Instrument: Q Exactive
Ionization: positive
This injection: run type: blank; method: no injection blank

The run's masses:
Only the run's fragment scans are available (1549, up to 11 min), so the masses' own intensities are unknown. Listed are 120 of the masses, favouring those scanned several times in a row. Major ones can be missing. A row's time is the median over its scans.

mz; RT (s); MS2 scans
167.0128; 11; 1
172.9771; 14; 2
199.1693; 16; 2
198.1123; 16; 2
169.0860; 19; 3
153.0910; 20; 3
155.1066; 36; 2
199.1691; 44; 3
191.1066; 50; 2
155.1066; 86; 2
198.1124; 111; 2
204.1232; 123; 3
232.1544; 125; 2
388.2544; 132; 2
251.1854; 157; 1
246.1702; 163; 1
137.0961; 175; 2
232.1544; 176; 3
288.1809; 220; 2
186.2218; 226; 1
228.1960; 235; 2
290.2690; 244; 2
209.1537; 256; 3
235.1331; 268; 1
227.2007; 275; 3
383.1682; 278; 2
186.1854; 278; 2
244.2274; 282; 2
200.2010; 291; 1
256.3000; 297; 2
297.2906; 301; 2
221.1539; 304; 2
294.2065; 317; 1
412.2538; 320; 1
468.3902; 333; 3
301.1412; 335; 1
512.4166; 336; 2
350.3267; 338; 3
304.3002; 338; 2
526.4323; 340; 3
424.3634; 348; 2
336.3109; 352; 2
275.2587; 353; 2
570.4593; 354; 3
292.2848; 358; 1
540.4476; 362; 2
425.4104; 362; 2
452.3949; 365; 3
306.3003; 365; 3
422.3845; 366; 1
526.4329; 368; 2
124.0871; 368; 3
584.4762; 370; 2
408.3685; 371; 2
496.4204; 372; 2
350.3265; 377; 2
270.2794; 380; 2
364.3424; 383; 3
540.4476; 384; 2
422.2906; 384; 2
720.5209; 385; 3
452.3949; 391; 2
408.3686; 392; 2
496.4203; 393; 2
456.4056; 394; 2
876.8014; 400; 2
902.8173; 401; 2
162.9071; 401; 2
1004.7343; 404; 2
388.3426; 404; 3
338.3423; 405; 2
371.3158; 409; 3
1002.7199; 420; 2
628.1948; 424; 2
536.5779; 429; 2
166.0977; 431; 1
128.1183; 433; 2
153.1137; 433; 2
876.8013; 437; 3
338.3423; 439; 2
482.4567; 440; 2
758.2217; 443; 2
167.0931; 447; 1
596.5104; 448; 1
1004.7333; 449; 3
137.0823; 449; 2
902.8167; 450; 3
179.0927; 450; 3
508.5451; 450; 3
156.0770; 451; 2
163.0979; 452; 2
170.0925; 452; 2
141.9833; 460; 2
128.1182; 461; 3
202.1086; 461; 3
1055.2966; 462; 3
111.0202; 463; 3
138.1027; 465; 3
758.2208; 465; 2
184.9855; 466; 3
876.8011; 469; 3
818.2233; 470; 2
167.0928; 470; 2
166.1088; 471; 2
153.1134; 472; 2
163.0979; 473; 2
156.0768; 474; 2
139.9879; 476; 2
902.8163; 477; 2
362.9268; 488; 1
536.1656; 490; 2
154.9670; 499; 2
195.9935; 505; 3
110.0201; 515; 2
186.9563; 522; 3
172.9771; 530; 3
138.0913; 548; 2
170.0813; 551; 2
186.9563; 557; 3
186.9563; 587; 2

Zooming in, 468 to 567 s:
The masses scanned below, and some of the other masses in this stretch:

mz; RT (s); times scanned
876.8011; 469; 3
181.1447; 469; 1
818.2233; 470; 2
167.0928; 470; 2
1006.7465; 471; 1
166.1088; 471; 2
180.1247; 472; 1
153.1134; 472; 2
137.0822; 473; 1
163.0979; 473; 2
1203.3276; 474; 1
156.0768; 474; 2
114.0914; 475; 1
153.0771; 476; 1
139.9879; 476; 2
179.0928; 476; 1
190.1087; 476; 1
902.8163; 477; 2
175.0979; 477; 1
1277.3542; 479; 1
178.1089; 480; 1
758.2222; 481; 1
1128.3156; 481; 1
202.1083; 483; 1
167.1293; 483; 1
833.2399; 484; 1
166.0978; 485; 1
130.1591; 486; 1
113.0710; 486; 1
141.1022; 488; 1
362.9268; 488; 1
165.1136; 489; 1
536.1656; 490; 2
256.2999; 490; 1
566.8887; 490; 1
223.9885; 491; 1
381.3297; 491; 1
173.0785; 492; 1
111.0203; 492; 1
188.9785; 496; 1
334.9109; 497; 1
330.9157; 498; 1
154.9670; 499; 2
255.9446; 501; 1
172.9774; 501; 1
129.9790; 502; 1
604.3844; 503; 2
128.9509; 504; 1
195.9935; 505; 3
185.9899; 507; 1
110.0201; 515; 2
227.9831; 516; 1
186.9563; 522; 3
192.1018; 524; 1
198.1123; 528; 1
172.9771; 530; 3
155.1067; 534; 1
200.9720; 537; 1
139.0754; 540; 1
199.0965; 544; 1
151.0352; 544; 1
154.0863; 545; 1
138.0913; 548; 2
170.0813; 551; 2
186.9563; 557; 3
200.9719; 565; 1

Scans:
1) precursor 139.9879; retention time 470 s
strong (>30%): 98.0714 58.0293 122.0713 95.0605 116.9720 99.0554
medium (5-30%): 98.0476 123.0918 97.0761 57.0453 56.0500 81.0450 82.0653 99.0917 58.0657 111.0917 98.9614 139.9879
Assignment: No confident formula. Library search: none.

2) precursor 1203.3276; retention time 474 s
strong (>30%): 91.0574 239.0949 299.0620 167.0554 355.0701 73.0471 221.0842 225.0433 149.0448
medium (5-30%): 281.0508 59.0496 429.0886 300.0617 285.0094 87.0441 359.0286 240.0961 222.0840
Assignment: Low-mass fragments fit 149.0448 C5H9O5+, 87.0441 C4H7O2+, 59.0496 C3H7O+. No confident formula. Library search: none.

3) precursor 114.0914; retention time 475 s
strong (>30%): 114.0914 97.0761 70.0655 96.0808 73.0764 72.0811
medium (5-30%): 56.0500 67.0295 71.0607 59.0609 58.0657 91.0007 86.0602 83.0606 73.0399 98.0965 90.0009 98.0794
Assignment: Ion C6H12NO+, likely [M+H]+ of C6H11NO; structure open.

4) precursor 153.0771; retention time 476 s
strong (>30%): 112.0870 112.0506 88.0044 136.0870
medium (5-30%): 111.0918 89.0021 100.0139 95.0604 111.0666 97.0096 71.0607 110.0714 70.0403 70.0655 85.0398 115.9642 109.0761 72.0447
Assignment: Ion formula probably C6H9N4O+.

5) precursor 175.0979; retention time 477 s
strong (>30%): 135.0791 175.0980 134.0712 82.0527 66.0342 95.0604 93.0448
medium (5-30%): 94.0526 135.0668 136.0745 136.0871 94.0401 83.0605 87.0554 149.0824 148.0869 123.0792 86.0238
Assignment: Composition C9H11N4+; not identified further.
Annotated peaks: 66.0342 C4H4N+; 83.0605 C4H7N2+ (loss of C5H4N2); 93.0448 C5H5N2+ (loss of C4H6N2); 94.0401 C4H4N3+ (loss of C5H7N); 94.0526 C5H6N2+•; 95.0604 C5H7N2+ (loss of C4H4N2); 123.0792 C6H9N3+•; 134.0712 C7H8N3+ (loss of C2H3N); 135.0668 C6H7N4+ (loss of C3H4); 135.0791 C7H9N3+•; 136.0871 C7H10N3+ (loss of C2HN); 148.0869 C8H10N3+ (loss of HCN); 149.0824 C7H9N4+ (loss of C2H2); 175.0980 C9H11N4+ (precursor)

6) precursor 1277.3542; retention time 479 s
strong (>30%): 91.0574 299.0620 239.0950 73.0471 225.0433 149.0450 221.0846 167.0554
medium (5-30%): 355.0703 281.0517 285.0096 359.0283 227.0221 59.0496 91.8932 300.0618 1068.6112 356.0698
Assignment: Low-mass fragments fit 149.0450 C5H9O5+, 59.0496 C3H7O+. No confident formula. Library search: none.

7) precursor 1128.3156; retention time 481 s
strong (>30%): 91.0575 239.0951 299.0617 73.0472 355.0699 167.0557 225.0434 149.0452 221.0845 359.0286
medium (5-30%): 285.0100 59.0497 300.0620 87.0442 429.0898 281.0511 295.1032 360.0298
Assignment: Low-mass fragments fit 149.0452 C5H9O5+, 87.0442 C4H7O2+, 59.0497 C3H7O+. No confident formula. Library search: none.

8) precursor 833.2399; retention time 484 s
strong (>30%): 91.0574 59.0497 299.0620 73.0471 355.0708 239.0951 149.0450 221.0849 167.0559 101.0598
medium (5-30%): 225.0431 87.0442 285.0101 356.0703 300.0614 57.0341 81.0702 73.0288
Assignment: Likely siloxane background ion.

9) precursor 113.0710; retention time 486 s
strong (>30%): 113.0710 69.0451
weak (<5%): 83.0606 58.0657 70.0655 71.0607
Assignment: Composition C5H9N2O+; not identified further.
Annotated peaks: 58.0657 C3H8N+ (loss of C2HNO); 69.0451 C3H5N2+ (loss of C2H4O); 70.0655 C4H8N+ (loss of HNCO); 71.0607 C3H7N2+ (loss of C2H2O); 83.0606 C4H7N2+ (loss of CH2O); 113.0710 C5H9N2O+ (precursor)

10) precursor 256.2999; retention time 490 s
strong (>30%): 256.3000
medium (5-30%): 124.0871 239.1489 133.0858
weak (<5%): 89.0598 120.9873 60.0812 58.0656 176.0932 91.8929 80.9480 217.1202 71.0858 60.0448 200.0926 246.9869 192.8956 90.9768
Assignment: Low-mass fragments fit 71.0858 C5H11+, 60.0812 C3H10N+, 58.0656 C3H8N+. No confident formula. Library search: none.

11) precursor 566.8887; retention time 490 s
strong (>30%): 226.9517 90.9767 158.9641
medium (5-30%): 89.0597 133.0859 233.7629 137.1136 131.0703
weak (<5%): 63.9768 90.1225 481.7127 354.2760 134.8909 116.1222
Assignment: Likely salt cluster ion.

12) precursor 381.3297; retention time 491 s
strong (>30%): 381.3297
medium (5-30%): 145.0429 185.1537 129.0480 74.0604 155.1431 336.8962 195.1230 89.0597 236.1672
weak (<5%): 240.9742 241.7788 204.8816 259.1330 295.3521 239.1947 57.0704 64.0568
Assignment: Low-mass fragments fit 155.1431 C10H19O+, 89.0597 C4H9O2+, 74.0604 C3H8NO+, 57.0704 C4H9+. Often a marker: 89.0597 (polyethylene glycol unit); isomers are possible. No confident formula. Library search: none.

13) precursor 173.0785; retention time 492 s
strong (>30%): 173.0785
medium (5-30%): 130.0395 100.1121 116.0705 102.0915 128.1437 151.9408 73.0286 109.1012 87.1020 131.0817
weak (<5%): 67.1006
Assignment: Low-mass fragments fit 131.0817 C5H11N2O2+, 116.0705 C5H10NO2+. No confident formula. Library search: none.

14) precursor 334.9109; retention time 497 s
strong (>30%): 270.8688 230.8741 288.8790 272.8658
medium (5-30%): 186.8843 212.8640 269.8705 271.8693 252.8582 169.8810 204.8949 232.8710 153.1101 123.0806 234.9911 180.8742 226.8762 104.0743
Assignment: Likely inorganic or metal-containing ion.

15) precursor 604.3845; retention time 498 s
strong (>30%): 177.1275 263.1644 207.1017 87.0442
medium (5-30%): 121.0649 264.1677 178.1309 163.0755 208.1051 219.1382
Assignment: [M+NH4]+ of C34H50O8, probably Cc1cc(CCC(=O)OCCOCCOCCOC(=O)CCc2cc(C)c(O)c(C(C)(C)C)c2)cc(C(C)(C)C)c1O. Likely class: Benzene and substituted derivatives.
Ranked candidates for C34H50O8 [M+NH4]+: 0.85 Cc1cc(CCC(=O)OCCOCCOCCOC(=O)CCc2cc(C)c(O)c(C(C)(C)C)c2)cc(C(C)(C)C)c1O; 0.15 something else
Annotated peaks: 87.0442 C4H7O2+; 121.0649 C8H9O+; 163.0755 C10H11O2+; 177.1275 C12H17O+ (*Cc1cc(C)c(O)c(C(C)(C)C)c1); 207.1017 C12H15O3+; 219.1382 C14H19O2+ (*C(=O)CCc1cc(C)c(O)c(C(C)(C)C)c1); 263.1644 C16H23O3+ (*CCOC(=O)CCc1cc(C)c(O)c(C(C)(C)C)c1)

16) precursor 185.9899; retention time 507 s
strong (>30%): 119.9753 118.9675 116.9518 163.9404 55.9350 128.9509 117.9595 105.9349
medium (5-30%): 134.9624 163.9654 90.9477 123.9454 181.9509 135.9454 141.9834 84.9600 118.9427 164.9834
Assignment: Likely inorganic or metal-containing ion.

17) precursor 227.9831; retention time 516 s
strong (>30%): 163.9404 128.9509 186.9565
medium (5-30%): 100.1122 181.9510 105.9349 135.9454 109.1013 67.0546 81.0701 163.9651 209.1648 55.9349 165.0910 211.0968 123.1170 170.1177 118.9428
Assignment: Likely inorganic or metal-containing ion.

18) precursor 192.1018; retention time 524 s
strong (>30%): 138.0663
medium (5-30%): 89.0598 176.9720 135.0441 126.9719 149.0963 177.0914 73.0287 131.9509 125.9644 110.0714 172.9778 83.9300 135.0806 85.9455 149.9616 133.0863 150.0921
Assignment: Ion formula probably C11H14NO2+. This spectrum alone may not be enough to confirm it.

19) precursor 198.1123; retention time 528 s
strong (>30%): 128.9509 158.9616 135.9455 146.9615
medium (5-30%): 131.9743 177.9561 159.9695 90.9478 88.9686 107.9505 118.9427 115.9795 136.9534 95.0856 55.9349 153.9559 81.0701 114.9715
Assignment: Low-mass fragments fit 95.0856 C7H11+, 81.0701 C6H9+. No confident formula. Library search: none.

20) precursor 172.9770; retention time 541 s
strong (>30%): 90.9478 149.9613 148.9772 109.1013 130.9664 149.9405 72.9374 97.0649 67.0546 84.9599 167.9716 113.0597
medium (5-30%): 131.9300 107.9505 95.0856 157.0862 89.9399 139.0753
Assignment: Likely inorganic or metal-containing ion.

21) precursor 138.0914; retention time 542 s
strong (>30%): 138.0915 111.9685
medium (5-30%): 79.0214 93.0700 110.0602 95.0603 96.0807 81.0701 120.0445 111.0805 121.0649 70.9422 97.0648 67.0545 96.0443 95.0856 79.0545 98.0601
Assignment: Composition C8H12NO+; not identified further.
Annotated peaks: 67.0545 C5H7+ (loss of C3H5NO); 79.0545 C6H7+ (loss of C2H5NO); 81.0701 C6H9+ (loss of C2H3NO); 93.0700 C7H9+ (loss of CH3NO); 95.0856 C7H11+ (loss of HNCO); 96.0443 C5H6NO+ (loss of C3H6); 96.0807 C6H10N+ (loss of C2H2O); 97.0648 C6H9O+ (loss of C2H3N); 98.0601 C5H8NO+ (loss of C3H4); 110.0602 C6H8NO+ (loss of C2H4); 111.0805 C7H11O+ (loss of HCN); 121.0649 C8H9O+ (loss of NH3); 138.0915 C8H12NO+ (precursor)

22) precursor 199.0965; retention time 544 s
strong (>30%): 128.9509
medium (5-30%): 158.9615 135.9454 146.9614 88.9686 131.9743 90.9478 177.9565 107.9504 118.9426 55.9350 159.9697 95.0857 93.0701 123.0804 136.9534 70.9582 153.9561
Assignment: Ion formula probably C10H15O4+. This ion alone may not settle the call. Some main peaks are unassigned, so the spectrum may be mixed.

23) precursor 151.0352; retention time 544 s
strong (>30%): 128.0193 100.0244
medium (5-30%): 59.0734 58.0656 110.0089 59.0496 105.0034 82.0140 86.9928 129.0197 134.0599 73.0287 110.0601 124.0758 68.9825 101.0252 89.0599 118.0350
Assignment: Low-mass fragments fit 73.0287 C3H5O2+, 59.0496 C3H7O+. No confident formula. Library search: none.

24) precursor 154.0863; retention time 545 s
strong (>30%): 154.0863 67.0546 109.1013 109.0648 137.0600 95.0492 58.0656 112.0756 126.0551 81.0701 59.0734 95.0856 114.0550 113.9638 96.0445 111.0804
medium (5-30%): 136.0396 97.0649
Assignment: Composition C8H12NO2+; not identified further.
Annotated peaks: 58.0656 C3H8N+ (loss of C5H4O2); 67.0546 C5H7+ (loss of C3H5NO2); 81.0701 C6H9+ (loss of C2H3NO2); 95.0492 C6H7O+ (loss of C2H5NO); 95.0856 C7H11+ (loss of CHNO2); 96.0445 C5H6NO+ (loss of C3H6O); 97.0649 C6H9O+ (loss of C2H3NO); 109.0648 C7H9O+ (loss of CH3NO); 111.0804 C7H11O+ (loss of HNCO); 112.0756 C6H10NO+ (loss of C2H2O); 114.0550 C5H8NO2+ (loss of C3H4); 126.0551 C6H8NO2+ (loss of C2H4); 137.0600 C8H9O2+ (loss of NH3); 154.0863 C8H12NO2+ (precursor)

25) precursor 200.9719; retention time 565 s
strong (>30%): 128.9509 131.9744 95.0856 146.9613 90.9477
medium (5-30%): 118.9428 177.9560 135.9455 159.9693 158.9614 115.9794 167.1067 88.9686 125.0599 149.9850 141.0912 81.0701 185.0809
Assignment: Likely inorganic or metal-containing ion.

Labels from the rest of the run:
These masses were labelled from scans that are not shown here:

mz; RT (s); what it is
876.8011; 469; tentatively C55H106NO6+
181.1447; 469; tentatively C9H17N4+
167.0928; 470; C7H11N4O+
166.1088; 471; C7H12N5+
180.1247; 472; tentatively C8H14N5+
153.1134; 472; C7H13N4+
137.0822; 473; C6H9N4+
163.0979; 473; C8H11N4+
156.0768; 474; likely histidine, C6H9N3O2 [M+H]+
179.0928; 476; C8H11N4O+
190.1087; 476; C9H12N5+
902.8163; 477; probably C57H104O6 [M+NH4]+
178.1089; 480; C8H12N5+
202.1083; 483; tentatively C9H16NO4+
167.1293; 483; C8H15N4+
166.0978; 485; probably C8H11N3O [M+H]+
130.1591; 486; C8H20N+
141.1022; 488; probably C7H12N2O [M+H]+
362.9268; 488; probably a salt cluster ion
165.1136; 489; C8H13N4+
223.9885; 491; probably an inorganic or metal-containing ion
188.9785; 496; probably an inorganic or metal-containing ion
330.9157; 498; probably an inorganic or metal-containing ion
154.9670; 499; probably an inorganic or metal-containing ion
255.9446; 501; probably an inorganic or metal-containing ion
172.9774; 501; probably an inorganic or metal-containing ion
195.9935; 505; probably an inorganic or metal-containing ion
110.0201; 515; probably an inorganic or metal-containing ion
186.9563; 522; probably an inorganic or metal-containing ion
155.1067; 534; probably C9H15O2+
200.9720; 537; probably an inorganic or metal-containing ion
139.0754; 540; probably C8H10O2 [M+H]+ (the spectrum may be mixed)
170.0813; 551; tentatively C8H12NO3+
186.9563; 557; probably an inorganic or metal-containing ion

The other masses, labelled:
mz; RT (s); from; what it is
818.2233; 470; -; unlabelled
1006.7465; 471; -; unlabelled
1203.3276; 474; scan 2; unlabelled
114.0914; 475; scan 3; probably C6H11NO [M+H]+
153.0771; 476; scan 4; tentatively C6H9N4O+
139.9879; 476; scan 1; unlabelled
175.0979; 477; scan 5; C9H11N4+
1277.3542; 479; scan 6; unlabelled
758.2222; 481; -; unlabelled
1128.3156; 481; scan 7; unlabelled
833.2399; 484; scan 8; probably a siloxane background ion
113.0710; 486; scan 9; C5H9N2O+
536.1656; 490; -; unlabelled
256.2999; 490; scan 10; unlabelled
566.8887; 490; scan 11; probably a salt cluster ion
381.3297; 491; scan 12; unlabelled
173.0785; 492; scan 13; unlabelled
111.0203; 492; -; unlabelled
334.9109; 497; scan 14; probably an inorganic or metal-containing ion
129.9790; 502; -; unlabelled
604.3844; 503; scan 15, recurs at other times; likely Cc1cc(CCC(=O)OCCOCCOCCOC(=O)CCc2cc(C)c(O)c(C(C)(C)C)c2)cc(C(C)(C)C)c1O, C34H50O8 [M+NH4]+, usually a lab contaminant (perhaps background, or a peak's tail)
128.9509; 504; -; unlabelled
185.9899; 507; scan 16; probably an inorganic or metal-containing ion
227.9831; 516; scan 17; probably an inorganic or metal-containing ion
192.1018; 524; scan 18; tentatively C11H14NO2+
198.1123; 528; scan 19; unlabelled
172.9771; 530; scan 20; probably an inorganic or metal-containing ion
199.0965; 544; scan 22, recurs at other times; tentatively C10H15O4+ (the spectrum may be mixed) (perhaps background, or a peak's tail)
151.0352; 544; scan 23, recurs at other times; unlabelled (perhaps background, or a peak's tail)
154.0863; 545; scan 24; C8H12NO2+
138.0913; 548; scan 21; C8H12NO+
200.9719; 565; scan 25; probably an inorganic or metal-containing ion